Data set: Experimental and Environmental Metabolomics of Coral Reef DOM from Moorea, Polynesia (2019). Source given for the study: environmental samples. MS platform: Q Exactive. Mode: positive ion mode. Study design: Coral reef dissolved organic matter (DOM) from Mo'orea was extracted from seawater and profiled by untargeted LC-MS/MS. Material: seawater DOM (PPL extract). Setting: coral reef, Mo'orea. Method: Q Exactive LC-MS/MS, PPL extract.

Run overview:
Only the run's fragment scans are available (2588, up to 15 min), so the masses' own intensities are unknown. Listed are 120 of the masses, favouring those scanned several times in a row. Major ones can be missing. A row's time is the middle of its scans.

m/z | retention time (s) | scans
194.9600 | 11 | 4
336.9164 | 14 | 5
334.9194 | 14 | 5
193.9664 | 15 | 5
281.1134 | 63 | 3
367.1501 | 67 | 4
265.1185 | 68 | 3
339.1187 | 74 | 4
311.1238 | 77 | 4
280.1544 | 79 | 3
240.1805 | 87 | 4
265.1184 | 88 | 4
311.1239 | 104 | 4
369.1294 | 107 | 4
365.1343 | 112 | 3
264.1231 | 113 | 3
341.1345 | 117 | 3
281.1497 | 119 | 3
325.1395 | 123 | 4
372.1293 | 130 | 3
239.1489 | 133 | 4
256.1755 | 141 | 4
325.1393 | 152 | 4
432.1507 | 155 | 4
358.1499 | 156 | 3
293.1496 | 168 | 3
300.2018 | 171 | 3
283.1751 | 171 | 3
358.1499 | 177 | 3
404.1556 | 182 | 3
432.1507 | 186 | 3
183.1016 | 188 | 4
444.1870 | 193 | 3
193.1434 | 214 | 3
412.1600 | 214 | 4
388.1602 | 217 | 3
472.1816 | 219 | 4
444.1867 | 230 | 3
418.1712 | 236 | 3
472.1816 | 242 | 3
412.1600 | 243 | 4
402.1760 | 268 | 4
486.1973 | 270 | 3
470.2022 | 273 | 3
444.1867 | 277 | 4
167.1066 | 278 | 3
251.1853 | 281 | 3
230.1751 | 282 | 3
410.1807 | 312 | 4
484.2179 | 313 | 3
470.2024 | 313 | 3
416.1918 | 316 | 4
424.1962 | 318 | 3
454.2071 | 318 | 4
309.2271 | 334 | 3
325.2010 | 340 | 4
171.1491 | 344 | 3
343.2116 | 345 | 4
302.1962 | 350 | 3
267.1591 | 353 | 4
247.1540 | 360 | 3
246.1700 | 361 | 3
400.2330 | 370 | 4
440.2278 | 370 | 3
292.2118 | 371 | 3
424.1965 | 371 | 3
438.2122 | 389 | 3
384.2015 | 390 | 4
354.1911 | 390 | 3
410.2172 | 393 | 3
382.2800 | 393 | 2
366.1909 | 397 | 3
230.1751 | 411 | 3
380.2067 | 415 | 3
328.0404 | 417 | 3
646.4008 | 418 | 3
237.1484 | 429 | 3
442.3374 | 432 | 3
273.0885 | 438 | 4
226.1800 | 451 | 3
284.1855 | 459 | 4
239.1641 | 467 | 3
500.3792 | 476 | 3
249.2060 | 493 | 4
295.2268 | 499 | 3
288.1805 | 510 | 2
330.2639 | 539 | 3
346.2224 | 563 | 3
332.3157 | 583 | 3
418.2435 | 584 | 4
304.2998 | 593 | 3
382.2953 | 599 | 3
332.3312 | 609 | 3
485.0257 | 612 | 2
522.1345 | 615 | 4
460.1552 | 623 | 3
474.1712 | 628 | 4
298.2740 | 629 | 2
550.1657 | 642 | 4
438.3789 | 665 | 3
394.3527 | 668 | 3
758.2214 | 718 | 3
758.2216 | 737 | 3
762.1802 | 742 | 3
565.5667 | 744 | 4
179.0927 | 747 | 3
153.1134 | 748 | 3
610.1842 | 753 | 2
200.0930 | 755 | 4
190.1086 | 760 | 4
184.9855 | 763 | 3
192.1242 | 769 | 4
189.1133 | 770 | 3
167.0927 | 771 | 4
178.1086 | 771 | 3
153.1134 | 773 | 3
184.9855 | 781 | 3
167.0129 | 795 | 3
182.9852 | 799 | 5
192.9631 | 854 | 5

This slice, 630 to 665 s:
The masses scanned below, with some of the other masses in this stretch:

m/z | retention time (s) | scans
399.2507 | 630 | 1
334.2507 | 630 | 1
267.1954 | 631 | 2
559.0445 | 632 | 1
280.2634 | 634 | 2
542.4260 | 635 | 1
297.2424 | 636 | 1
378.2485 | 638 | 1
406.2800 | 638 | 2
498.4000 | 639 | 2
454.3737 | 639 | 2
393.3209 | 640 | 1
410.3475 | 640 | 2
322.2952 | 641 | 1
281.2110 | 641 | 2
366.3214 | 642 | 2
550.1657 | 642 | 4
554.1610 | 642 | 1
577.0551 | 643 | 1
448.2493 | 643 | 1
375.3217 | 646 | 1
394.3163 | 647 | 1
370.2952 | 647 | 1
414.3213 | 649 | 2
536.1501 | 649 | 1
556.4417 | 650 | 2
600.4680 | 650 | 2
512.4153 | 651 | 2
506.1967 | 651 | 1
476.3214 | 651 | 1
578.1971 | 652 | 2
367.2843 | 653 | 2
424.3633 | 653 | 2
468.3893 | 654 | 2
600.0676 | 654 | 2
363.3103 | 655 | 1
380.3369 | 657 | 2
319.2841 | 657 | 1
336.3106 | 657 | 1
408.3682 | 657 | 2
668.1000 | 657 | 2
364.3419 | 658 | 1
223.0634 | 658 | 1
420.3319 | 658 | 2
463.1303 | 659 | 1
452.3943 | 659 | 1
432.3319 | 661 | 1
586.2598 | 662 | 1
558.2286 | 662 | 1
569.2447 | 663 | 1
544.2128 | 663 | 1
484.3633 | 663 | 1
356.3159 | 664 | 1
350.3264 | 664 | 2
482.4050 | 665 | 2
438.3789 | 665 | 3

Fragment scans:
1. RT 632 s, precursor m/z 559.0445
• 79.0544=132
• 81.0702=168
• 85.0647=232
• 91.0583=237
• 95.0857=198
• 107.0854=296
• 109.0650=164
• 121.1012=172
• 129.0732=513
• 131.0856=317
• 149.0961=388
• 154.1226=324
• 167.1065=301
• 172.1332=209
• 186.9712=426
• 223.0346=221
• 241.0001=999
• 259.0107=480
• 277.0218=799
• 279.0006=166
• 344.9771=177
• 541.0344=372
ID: Neutral losses: H2O to 541.0344. Small ions: 172.1332 C9H18NO2+, 154.1226 C9H16NO+, 149.0961 C10H13O+, 131.0856 C10H11+, 121.1012 C9H13+, 109.0650 C7H9O+, 107.0854 C8H11+, 95.0857 C7H11+, 85.0647 C5H9O+, 81.0702 C6H9+, 79.0544 C6H7+.

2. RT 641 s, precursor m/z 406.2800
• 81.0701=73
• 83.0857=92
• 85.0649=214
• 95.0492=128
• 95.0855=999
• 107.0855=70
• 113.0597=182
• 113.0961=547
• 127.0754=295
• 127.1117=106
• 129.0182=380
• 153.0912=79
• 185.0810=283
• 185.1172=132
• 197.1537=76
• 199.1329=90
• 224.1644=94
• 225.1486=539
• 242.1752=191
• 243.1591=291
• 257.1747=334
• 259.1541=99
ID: Ion C20H40NO7+, likely [M+NH4]+ of C20H36O7; structure open.
Annotated peaks: 81.0701 C6H9+ | 83.0857 C6H11+ | 85.0649 C5H9O+ | 95.0492 C6H7O+ | 95.0855 C7H11+ | 107.0855 C8H11+ | 113.0597 C6H9O2+ | 113.0961 C7H13O+ | 127.0754 C7H11O2+ | 127.1117 C8H15O+ | 129.0182 C5H5O4+ | 153.0912 C9H13O2+ | 185.0810 C9H13O4+ | 185.1172 C10H17O3+ | 197.1537 C12H21O2+ | 199.1329 C11H19O3+ | 242.1752 C13H24NO3+ | 243.1591 C13H23O4+ | 257.1747 C14H25O4+ | 259.1541 C13H23O5+

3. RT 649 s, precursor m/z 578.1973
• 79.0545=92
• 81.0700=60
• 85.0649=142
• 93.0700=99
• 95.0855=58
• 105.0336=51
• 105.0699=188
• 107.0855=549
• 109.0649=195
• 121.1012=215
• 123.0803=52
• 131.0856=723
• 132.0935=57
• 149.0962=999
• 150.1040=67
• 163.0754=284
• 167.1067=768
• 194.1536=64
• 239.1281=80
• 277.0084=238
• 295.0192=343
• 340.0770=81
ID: Candidate ion formulas, none certain: C22H38NNaO13P+ 0.26. Small ions: 167.1067 C10H15O2+, 149.0962 C10H13O+, 131.0856 C10H11+, 123.0803 C8H11O+, 121.1012 C9H13+, 109.0649 C7H9O+, 107.0855 C8H11+, 105.0699 C8H9+, 95.0855 C7H11+, 93.0700 C7H9+, 85.0649 C5H9O+, 81.0700 C6H9+, 79.0545 C6H7+.

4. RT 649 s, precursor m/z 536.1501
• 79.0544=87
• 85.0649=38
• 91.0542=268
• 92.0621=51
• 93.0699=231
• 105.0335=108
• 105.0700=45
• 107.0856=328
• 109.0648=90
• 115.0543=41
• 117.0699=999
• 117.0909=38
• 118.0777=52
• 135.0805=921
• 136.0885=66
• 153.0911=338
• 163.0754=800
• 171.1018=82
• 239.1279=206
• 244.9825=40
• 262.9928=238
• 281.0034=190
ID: Candidate ion formulas, none certain: C19H32NNaO13P+ 0.19. Small ions: 171.1018 C9H15O3+, 153.0911 C9H13O2+, 135.0805 C9H11O+, 117.0699 C9H9+, 109.0648 C7H9O+, 107.0856 C8H11+, 93.0699 C7H9+, 91.0542 C7H7+, 79.0544 C6H7+. Possible markers: 91.0542 (benzyl or tropylium).

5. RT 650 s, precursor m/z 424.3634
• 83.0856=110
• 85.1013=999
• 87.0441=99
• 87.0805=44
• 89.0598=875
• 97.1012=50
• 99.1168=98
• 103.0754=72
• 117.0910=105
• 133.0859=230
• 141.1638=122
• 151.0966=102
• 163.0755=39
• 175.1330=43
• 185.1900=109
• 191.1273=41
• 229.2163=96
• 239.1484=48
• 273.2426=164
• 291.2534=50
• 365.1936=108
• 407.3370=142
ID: [M+NH4]+ of C22H46O6; probably Laureth-5, CCCCCCCCCCCCOCCOCCOCCOCCOCCO or a near isomer.
Annotated peaks: 83.0856 C6H11+ | 85.1013 C6H13+ | 87.0441 C4H7O2+ | 87.0805 C5H11O+ | 97.1012 C7H13+ | 99.1168 C7H15+ | 103.0754 C5H11O2+ | 117.0910 C6H13O2+ | 141.1638 C10H21+ | 151.0966 C6H15O4+ | 175.1330 C9H19O3+ | 185.1900 C12H25O+ | 191.1273 C9H19O4+ | 229.2163 C14H29O2+ | 239.1484 C10H23O6+ | 291.2534 C16H35O4+ | 407.3370 C22H47O6+ (loss of NH3)

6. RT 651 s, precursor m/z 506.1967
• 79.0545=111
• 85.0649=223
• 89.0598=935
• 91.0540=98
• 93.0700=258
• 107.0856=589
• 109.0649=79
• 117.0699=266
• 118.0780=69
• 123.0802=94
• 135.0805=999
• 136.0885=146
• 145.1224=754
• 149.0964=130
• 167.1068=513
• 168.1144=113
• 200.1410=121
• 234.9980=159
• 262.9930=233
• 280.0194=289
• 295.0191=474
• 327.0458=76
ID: Small ions: 167.1068 C10H15O2+, 149.0964 C10H13O+, 145.1224 C8H17O2+, 135.0805 C9H11O+, 123.0802 C8H11O+, 117.0699 C9H9+, 109.0649 C7H9O+, 107.0856 C8H11+, 93.0700 C7H9+, 91.0540 C7H7+, 89.0598 C4H9O2+, 85.0649 C5H9O+, 79.0545 C6H7+. Possible markers: 89.0598 (polyethylene glycol unit).

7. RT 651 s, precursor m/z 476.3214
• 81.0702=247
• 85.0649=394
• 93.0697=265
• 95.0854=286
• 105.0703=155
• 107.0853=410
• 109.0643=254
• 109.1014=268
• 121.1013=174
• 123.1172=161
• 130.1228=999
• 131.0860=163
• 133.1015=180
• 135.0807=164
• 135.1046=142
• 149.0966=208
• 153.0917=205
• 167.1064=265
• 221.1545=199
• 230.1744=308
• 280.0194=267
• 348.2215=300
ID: Ion formula probably C24H46NO8+.
Annotated peaks: 81.0702 C6H9+ | 85.0649 C5H9O+ | 93.0697 C7H9+ | 95.0854 C7H11+ | 105.0703 C8H9+ | 107.0853 C8H11+ | 109.0643 C7H9O+ | 109.1014 C8H13+ | 121.1013 C9H13+ | 123.1172 C9H15+ | 131.0860 C10H11+ | 133.1015 C10H13+ | 135.0807 C9H11O+ | 149.0966 C10H13O+ | 153.0917 C9H13O2+ | 167.1064 C10H15O2+ | 221.1545 C14H21O2+ | 230.1744 C12H24NO3+

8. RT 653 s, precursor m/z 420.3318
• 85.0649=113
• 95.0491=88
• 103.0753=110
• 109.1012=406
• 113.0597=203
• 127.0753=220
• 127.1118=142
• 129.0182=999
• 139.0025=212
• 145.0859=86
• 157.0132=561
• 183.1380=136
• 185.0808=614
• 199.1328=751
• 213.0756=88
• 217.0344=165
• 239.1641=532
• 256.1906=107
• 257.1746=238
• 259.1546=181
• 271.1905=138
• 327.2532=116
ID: Ion formula probably C22H46NO6+.
Annotated peaks: 85.0649 C5H9O+ | 95.0491 C6H7O+ | 103.0753 C5H11O2+ | 109.1012 C8H13+ | 113.0597 C6H9O2+ | 127.0753 C7H11O2+ | 127.1118 C8H15O+ | 129.0182 C5H5O4+ | 145.0859 C7H13O3+ | 183.1380 C11H19O2+ | 185.0808 C9H13O4+ | 199.1328 C11H19O3+ | 327.2532 C19H35O4+

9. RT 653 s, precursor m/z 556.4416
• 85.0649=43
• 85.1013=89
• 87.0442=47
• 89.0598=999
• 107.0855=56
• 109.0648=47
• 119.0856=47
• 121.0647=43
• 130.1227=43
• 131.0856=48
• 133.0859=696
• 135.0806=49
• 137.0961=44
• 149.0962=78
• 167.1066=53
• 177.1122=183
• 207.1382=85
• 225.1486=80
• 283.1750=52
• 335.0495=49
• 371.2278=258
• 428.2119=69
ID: [M+NH4]+ of C28H58O9; probably Octaethylene glycol monododecyl ether, CCCCCCCCCCCCOCCOCCOCCOCCOCCOCCOCCOCCO or a near isomer.
Annotated peaks: 85.0649 C5H9O+ | 85.1013 C6H13+ | 87.0442 C4H7O2+ | 89.0598 C4H9O2+ | 107.0855 C8H11+ | 109.0648 C7H9O+ | 119.0856 C9H11+ | 121.0647 C8H9O+ | 131.0856 C10H11+ | 133.0859 C6H13O3+ | 135.0806 C9H11O+ | 137.0961 C9H13O+ | 149.0962 C10H13O+ | 167.1066 C10H15O2+ | 177.1122 C8H17O4+ | 207.1382 C13H19O2+ | 225.1486 C13H21O3+ | 283.1750 C12H27O7+ | 371.2278 C16H35O9+

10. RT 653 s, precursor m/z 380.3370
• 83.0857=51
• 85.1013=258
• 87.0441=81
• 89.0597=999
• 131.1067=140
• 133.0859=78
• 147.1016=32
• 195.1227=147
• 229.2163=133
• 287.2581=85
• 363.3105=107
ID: [M+NH4]+ of C20H42O5: 3,6,9,12-Tetraoxatetracosan-1-ol, CCCCCCCCCCCCOCCOCCOCCOCCO, or an isomer much like it.
Annotated peaks: 83.0857 C6H11+ | 85.1013 C6H13+ | 87.0441 C4H7O2+ | 131.1067 C7H15O2+ | 195.1227 C8H19O5+ | 287.2581 C17H35O3+ | 363.3105 C20H43O5+ (loss of NH3)
Candidates for C20H42O5 [M+NH4]+, with the chance of each: 3,6,9,12-Tetraoxatetracosan-1-ol, CCCCCCCCCCCCOCCOCCOCCOCCO 0.33 | CCCCCCCCCCOCCOCCOCC(C)OCC(C)O (in silico) 0.07 | not listed 0.60

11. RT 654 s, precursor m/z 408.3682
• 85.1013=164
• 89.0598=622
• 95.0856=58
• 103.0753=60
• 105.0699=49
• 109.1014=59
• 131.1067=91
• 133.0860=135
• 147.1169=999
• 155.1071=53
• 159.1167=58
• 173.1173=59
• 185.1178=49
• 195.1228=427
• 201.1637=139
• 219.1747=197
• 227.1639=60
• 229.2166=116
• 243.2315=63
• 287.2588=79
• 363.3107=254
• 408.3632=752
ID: Neutral losses: C2H7N to 363.3107. Small ions: 173.1173 C9H17O3+, 159.1167 C12H15+, 155.1071 C9H15O2+, 147.1169 C11H15+, 133.0860 C6H13O3+, 131.1067 C7H15O2+, 109.1014 C8H13+, 103.0753 C5H11O2+, 95.0856 C7H11+, 89.0598 C4H9O2+, 85.1013 C6H13+. Possible markers: 89.0598 (polyethylene glycol unit).

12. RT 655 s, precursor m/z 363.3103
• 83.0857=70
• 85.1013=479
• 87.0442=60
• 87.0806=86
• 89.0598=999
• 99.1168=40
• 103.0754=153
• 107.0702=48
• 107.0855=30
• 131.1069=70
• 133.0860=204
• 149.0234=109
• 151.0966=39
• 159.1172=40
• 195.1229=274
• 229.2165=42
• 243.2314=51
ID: Appears at about the same time as scan 10, and together they fit one molecule, C20H42O5, as [M+NH4]+ there and [M+H]+ here. [M+H]+ of C20H42O5; a weak lead is 3,6,9,12-Tetraoxatetracosan-1-ol, CCCCCCCCCCCCOCCOCCOCCOCCO or something close to it.
Annotated peaks: 83.0857 C6H11+ | 85.1013 C6H13+ | 87.0442 C4H7O2+ | 87.0806 C5H11O+ | 103.0754 C5H11O2+ | 107.0702 C4H11O3+ | 131.1069 C7H15O2+ | 195.1229 C8H19O5+ | 229.2165 C14H29O2+ | 243.2314 C15H31O2+
Candidates for C20H42O5 [M+H]+, with the chance of each: 3,6,9,12-Tetraoxatetracosan-1-ol, CCCCCCCCCCCCOCCOCCOCCOCCO 0.29 | 2-[2-[2-[2-(3-methylundecoxy)ethoxy]ethoxy]ethoxy]ethanol, CCCCCCCCC(C)CCOCCOCCOCCOCCO 0.03 | not listed 0.68

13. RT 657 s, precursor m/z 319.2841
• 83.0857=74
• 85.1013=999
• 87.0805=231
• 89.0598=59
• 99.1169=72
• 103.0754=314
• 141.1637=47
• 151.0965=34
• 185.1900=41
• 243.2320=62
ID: [M+H]+ of C18H38O4; a weak lead is Triethylene Glycol Monododecyl Ether, CCCCCCCCCCCCOCCOCCOCCO or something close to it.
Annotated peaks: 83.0857 C6H11+ | 85.1013 C6H13+ | 87.0805 C5H11O+ | 99.1169 C7H15+ | 103.0754 C5H11O2+ | 141.1637 C10H21+ | 185.1900 C12H25O+ | 243.2320 C15H31O2+ (loss of C3H8O2)

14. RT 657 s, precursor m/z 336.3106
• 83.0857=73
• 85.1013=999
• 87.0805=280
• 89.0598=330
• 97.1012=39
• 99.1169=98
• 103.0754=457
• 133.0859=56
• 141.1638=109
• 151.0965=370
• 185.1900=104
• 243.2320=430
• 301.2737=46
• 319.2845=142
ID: Appears at about the same time as scan 13, and together they fit one molecule, C18H38O4, as [M+H]+ there and [M+NH4]+ here. [M+NH4]+ of C18H38O4; a weak lead is Triethylene Glycol Monododecyl Ether, CCCCCCCCCCCCOCCOCCOCCO or something close to it.
Annotated peaks: 83.0857 C6H11+ | 85.1013 C6H13+ | 87.0805 C5H11O+ | 99.1169 C7H15+ | 103.0754 C5H11O2+ | 141.1638 C10H21+ | 151.0965 C6H15O4+ | 243.2320 C15H31O2+ | 301.2737 C18H37O3+ (loss of H2O + NH3) | 319.2845 C18H39O4+ (loss of NH3)

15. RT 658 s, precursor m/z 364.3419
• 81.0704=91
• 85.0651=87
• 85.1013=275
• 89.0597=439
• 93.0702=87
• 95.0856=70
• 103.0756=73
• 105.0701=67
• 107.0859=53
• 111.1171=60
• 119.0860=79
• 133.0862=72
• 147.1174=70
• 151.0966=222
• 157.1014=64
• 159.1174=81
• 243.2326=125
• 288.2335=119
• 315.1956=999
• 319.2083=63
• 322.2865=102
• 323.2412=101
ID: Ion formula probably C20H46NO4+. A better scan would help confirm this.

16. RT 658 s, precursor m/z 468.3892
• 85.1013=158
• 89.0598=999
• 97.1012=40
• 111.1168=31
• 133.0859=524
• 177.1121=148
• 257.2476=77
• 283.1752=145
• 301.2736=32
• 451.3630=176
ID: Ion C24H54NO7+, likely [M+NH4]+ of C24H50O7; structure open. Likely class: Organooxygen compounds.
Annotated peaks: 85.1013 C6H13+ | 97.1012 C7H13+ | 257.2476 C16H33O2+ | 283.1752 C12H27O7+ | 451.3630 C24H51O7+ (loss of NH3)
Candidates for C24H50O7 [M+NH4]+, with the chance of each: Hexaethylene glycol monododecyl ether, CCCCCCCCCCCCOCCOCCOCCOCCOCCOCCO 0.38 | CCCCCCCCCCC(C)OCCOCCOCCOCCOCCOCCO (in silico) 0.05 | not listed 0.57

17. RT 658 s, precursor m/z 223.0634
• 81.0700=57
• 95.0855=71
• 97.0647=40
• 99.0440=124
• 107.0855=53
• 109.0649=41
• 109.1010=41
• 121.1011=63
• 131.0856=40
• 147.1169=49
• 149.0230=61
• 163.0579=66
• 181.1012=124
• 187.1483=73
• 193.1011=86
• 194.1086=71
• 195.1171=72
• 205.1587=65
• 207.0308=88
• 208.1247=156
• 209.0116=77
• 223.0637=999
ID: Small ions: 131.0856 C10H11+, 109.0649 C7H9O+, 107.0855 C8H11+, 99.0440 C5H7O2+, 97.0647 C6H9O+, 95.0855 C7H11+, 81.0700 C6H9+.

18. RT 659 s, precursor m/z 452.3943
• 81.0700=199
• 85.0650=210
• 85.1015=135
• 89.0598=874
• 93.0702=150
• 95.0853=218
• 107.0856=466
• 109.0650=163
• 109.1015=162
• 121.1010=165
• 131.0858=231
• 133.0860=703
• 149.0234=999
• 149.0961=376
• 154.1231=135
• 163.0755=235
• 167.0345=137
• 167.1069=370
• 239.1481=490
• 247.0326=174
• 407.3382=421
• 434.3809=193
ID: Ion formula probably C24H54NO6+.
Annotated peaks: 81.0700 C6H9+ | 85.0650 C5H9O+ | 85.1015 C6H13+ | 93.0702 C7H9+ | 95.0853 C7H11+ | 107.0856 C8H11+ | 109.0650 C7H9O+ | 109.1015 C8H13+ | 121.1010 C9H13+ | 131.0858 C10H11+ | 149.0961 C10H13O+ | 154.1231 C9H16NO+ | 167.1069 C10H15O2+ | 239.1481 C10H23O6+ | 407.3382 C22H47O6+ (loss of C2H7N)
Candidates for C24H50O6 [M+NH4]+, with the chance of each: CCCCCCCCCCCCCCOCCOCCOCCOCCOCCO 0.20 | 1-hydroperoxy-1-(1-hydroperoxydodecylperoxy)dodecane, CCCCCCCCCCCC(OO)OOC(CCCCCCCCCCC)OO 0.10 | not listed 0.70

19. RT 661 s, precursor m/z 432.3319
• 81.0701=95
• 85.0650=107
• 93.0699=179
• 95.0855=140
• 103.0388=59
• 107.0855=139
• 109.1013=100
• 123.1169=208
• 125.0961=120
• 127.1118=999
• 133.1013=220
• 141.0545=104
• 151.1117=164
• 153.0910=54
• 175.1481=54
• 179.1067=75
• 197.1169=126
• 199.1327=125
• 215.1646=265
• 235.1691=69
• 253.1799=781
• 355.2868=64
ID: Ion formula probably C23H46NO6+.
Annotated peaks: 81.0701 C6H9+ | 85.0650 C5H9O+ | 93.0699 C7H9+ | 95.0855 C7H11+ | 103.0388 C4H7O3+ | 107.0855 C8H11+ | 109.1013 C8H13+ | 123.1169 C9H15+ | 125.0961 C8H13O+ | 127.1118 C8H15O+ | 133.1013 C10H13+ | 141.0545 C7H9O3+ | 151.1117 C10H15O+ | 153.0910 C9H13O2+ | 175.1481 C13H19+ | 179.1067 C11H15O2+ | 197.1169 C11H17O3+ | 199.1327 C11H19O3+ | 215.1646 C12H23O3+ | 235.1691 C15H23O2+

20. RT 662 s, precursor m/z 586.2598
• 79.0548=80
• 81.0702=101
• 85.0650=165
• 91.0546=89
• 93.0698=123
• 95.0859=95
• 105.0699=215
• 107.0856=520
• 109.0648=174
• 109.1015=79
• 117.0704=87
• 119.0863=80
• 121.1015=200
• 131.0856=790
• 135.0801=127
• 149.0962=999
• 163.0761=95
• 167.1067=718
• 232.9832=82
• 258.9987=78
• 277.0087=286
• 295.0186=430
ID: Candidate ion formulas, none certain: C22H46NNaO13P+ 0.09. Small ions: 167.1067 C10H15O2+, 149.0962 C10H13O+, 135.0801 C9H11O+, 131.0856 C10H11+, 121.1015 C9H13+, 117.0704 C9H9+, 109.1015 C8H13+, 109.0648 C7H9O+, 107.0856 C8H11+, 105.0699 C8H9+, 95.0859 C7H11+, 93.0698 C7H9+, 91.0546 C7H7+, 85.0650 C5H9O+, 81.0702 C6H9+.

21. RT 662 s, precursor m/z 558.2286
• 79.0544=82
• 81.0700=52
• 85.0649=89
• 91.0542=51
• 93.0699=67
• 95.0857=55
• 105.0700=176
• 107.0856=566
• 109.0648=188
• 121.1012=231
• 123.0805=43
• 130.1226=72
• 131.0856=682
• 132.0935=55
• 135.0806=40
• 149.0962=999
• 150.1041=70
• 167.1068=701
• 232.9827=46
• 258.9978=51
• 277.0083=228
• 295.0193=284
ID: Candidate ion formulas, none certain: C20H42NNaO13P+ 0.10; C26H41NO8PS+ 0.09. Small ions: 167.1068 C10H15O2+, 149.0962 C10H13O+, 131.0856 C10H11+, 130.1226 C7H16NO+, 121.1012 C9H13+, 109.0648 C7H9O+, 107.0856 C8H11+, 105.0700 C8H9+, 95.0857 C7H11+, 93.0699 C7H9+, 91.0542 C7H7+, 85.0649 C5H9O+, 81.0700 C6H9+, 79.0544 C6H7+.

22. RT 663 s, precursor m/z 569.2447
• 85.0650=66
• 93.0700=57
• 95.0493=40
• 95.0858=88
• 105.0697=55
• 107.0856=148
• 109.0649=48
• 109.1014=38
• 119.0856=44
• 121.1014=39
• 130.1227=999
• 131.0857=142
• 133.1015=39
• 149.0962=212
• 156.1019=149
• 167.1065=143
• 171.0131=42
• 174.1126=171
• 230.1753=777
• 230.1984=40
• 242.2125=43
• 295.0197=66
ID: Small ions: 174.1126 C8H16NO3+, 156.1019 C8H14NO2+, 149.0962 C10H13O+, 131.0857 C10H11+, 130.1227 C7H16NO+, 107.0856 C8H11+, 105.0697 C8H9+, 95.0858 C7H11+, 93.0700 C7H9+, 85.0650 C5H9O+.

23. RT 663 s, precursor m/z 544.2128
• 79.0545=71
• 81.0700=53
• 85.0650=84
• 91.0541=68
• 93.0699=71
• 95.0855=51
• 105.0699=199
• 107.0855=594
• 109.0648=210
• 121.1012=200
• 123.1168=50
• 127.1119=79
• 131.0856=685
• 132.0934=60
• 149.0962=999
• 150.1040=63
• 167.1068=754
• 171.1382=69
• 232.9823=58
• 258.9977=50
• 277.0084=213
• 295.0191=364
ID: Candidate ion formulas, none certain: C25H39NO8PS+ 0.12; C23H34N3O12+ 0.09; C19H40NNaO13P+ 0.08. Small ions: 171.1382 C10H19O2+, 167.1068 C10H15O2+, 149.0962 C10H13O+, 131.0856 C10H11+, 127.1119 C8H15O+, 121.1012 C9H13+, 109.0648 C7H9O+, 107.0855 C8H11+, 105.0699 C8H9+, 95.0855 C7H11+, 93.0699 C7H9+, 91.0541 C7H7+, 85.0650 C5H9O+, 81.0700 C6H9+, 79.0545 C6H7+.

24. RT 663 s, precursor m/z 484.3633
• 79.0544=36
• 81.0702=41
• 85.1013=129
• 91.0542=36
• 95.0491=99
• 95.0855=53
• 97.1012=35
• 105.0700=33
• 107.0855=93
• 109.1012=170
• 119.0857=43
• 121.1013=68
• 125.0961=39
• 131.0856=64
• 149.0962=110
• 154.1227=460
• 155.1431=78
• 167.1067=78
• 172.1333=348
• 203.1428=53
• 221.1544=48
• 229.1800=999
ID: The ion is C27H50NO6+. A better scan would help confirm this.
Annotated peaks: 81.0702 C6H9+ | 85.1013 C6H13+ | 95.0491 C6H7O+ | 95.0855 C7H11+ | 107.0855 C8H11+ | 109.1012 C8H13+ | 119.0857 C9H11+ | 121.1013 C9H13+ | 131.0856 C10H11+ | 149.0962 C10H13O+ | 154.1227 C9H16NO+ | 155.1431 C10H19O+ | 167.1067 C10H15O2+ | 172.1333 C9H18NO2+ | 203.1428 C14H19O+ | 221.1544 C14H21O2+ | 229.1800 C13H25O3+

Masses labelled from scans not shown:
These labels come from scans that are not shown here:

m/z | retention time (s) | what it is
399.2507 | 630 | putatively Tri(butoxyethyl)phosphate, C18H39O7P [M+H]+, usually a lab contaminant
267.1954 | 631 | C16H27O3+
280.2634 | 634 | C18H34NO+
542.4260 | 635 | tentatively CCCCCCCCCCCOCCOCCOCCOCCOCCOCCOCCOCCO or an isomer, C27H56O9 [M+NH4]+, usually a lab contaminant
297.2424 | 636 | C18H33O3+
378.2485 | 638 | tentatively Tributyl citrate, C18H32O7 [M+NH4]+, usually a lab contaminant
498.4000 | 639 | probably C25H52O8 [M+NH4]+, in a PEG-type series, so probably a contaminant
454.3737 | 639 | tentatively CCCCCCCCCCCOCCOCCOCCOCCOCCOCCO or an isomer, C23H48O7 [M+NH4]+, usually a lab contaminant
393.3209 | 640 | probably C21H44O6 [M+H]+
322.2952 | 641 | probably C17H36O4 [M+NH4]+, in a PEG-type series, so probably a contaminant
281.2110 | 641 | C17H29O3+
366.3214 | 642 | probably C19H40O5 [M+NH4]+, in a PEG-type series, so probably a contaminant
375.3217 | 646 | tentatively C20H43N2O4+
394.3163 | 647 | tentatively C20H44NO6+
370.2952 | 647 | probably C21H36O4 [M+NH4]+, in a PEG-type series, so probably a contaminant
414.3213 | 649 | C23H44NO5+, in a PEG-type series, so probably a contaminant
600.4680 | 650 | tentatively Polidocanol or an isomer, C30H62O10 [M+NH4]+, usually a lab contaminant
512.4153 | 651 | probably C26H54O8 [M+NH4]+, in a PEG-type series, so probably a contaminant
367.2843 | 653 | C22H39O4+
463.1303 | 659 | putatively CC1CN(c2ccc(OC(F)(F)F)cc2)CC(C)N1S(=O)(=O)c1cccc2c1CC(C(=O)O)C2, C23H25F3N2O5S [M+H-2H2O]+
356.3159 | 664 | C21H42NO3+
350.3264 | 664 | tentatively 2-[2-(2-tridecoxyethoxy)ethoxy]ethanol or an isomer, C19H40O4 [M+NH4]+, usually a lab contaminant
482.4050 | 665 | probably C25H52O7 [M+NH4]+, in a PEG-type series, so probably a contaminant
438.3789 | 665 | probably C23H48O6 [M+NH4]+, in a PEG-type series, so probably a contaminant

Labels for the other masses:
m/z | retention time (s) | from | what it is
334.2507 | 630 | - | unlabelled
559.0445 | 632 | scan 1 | unlabelled
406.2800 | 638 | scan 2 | probably C20H36O7 [M+NH4]+
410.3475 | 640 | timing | probably [M+NH4]+ of the molecule that gives 393.3209 (C21H44O6)
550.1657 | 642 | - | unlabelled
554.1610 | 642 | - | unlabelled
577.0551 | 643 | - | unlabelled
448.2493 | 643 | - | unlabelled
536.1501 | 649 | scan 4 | unlabelled
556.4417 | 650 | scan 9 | likely Octaethylene glycol monododecyl ether or an isomer, C28H58O9 [M+NH4]+, usually a lab contaminant
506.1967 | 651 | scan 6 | unlabelled
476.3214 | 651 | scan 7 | tentatively C24H46NO8+
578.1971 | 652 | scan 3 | unlabelled
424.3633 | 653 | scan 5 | likely Laureth-5 or an isomer, C22H46O6 [M+NH4]+, usually a lab contaminant
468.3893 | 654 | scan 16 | probably C24H50O7 [M+NH4]+, in a PEG-type series, so probably a contaminant
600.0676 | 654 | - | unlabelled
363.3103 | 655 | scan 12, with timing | probably [M+H]+ of the molecule that gives 380.3369 (3,6,9,12-Tetraoxatetracosan-1-ol or an isomer), usually a lab contaminant
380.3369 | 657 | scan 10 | 3,6,9,12-Tetraoxatetracosan-1-ol or an isomer, C20H42O5 [M+NH4]+, usually a lab contaminant
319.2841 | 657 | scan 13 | tentatively Triethylene Glycol Monododecyl Ether or an isomer, C18H38O4 [M+H]+, usually a lab contaminant
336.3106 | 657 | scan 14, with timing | probably [M+NH4]+ of the molecule that gives 319.2841 (tentatively Triethylene Glycol Monododecyl Ether or an isomer), usually a lab contaminant
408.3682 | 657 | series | likely a PEG-type polymer or detergent, one of a series 44.026 Da apart in neutral mass
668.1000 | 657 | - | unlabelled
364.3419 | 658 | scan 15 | tentatively C20H46NO4+, in a PEG-type series, so probably a contaminant
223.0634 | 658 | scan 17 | unlabelled
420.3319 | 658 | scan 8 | tentatively C22H46NO6+
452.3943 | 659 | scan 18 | tentatively C24H54NO6+, in a PEG-type series, so probably a contaminant
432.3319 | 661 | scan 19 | tentatively C23H46NO6+
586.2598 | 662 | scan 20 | unlabelled
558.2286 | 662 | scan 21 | unlabelled
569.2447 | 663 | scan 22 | unlabelled
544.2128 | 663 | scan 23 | unlabelled
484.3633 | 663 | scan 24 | probably C27H50NO6+

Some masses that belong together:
- At 640 s, 2 masses probably come from one molecule, C21H44O6: 393.3209 [M+H]+ and 410.3475 [M+NH4]+.
- At 657 s, 2 masses probably come from one molecule, 3,6,9,12-Tetraoxatetracosan-1-ol or an isomer (C20H42O5), usually a lab contaminant: 380.3369 [M+NH4]+ and 363.3103 [M+H]+.
- At 657 s, 2 masses probably come from one molecule, tentatively Triethylene Glycol Monododecyl Ether or an isomer (C18H38O4), usually a lab contaminant: 319.2841 [M+H]+ and 336.3106 [M+NH4]+.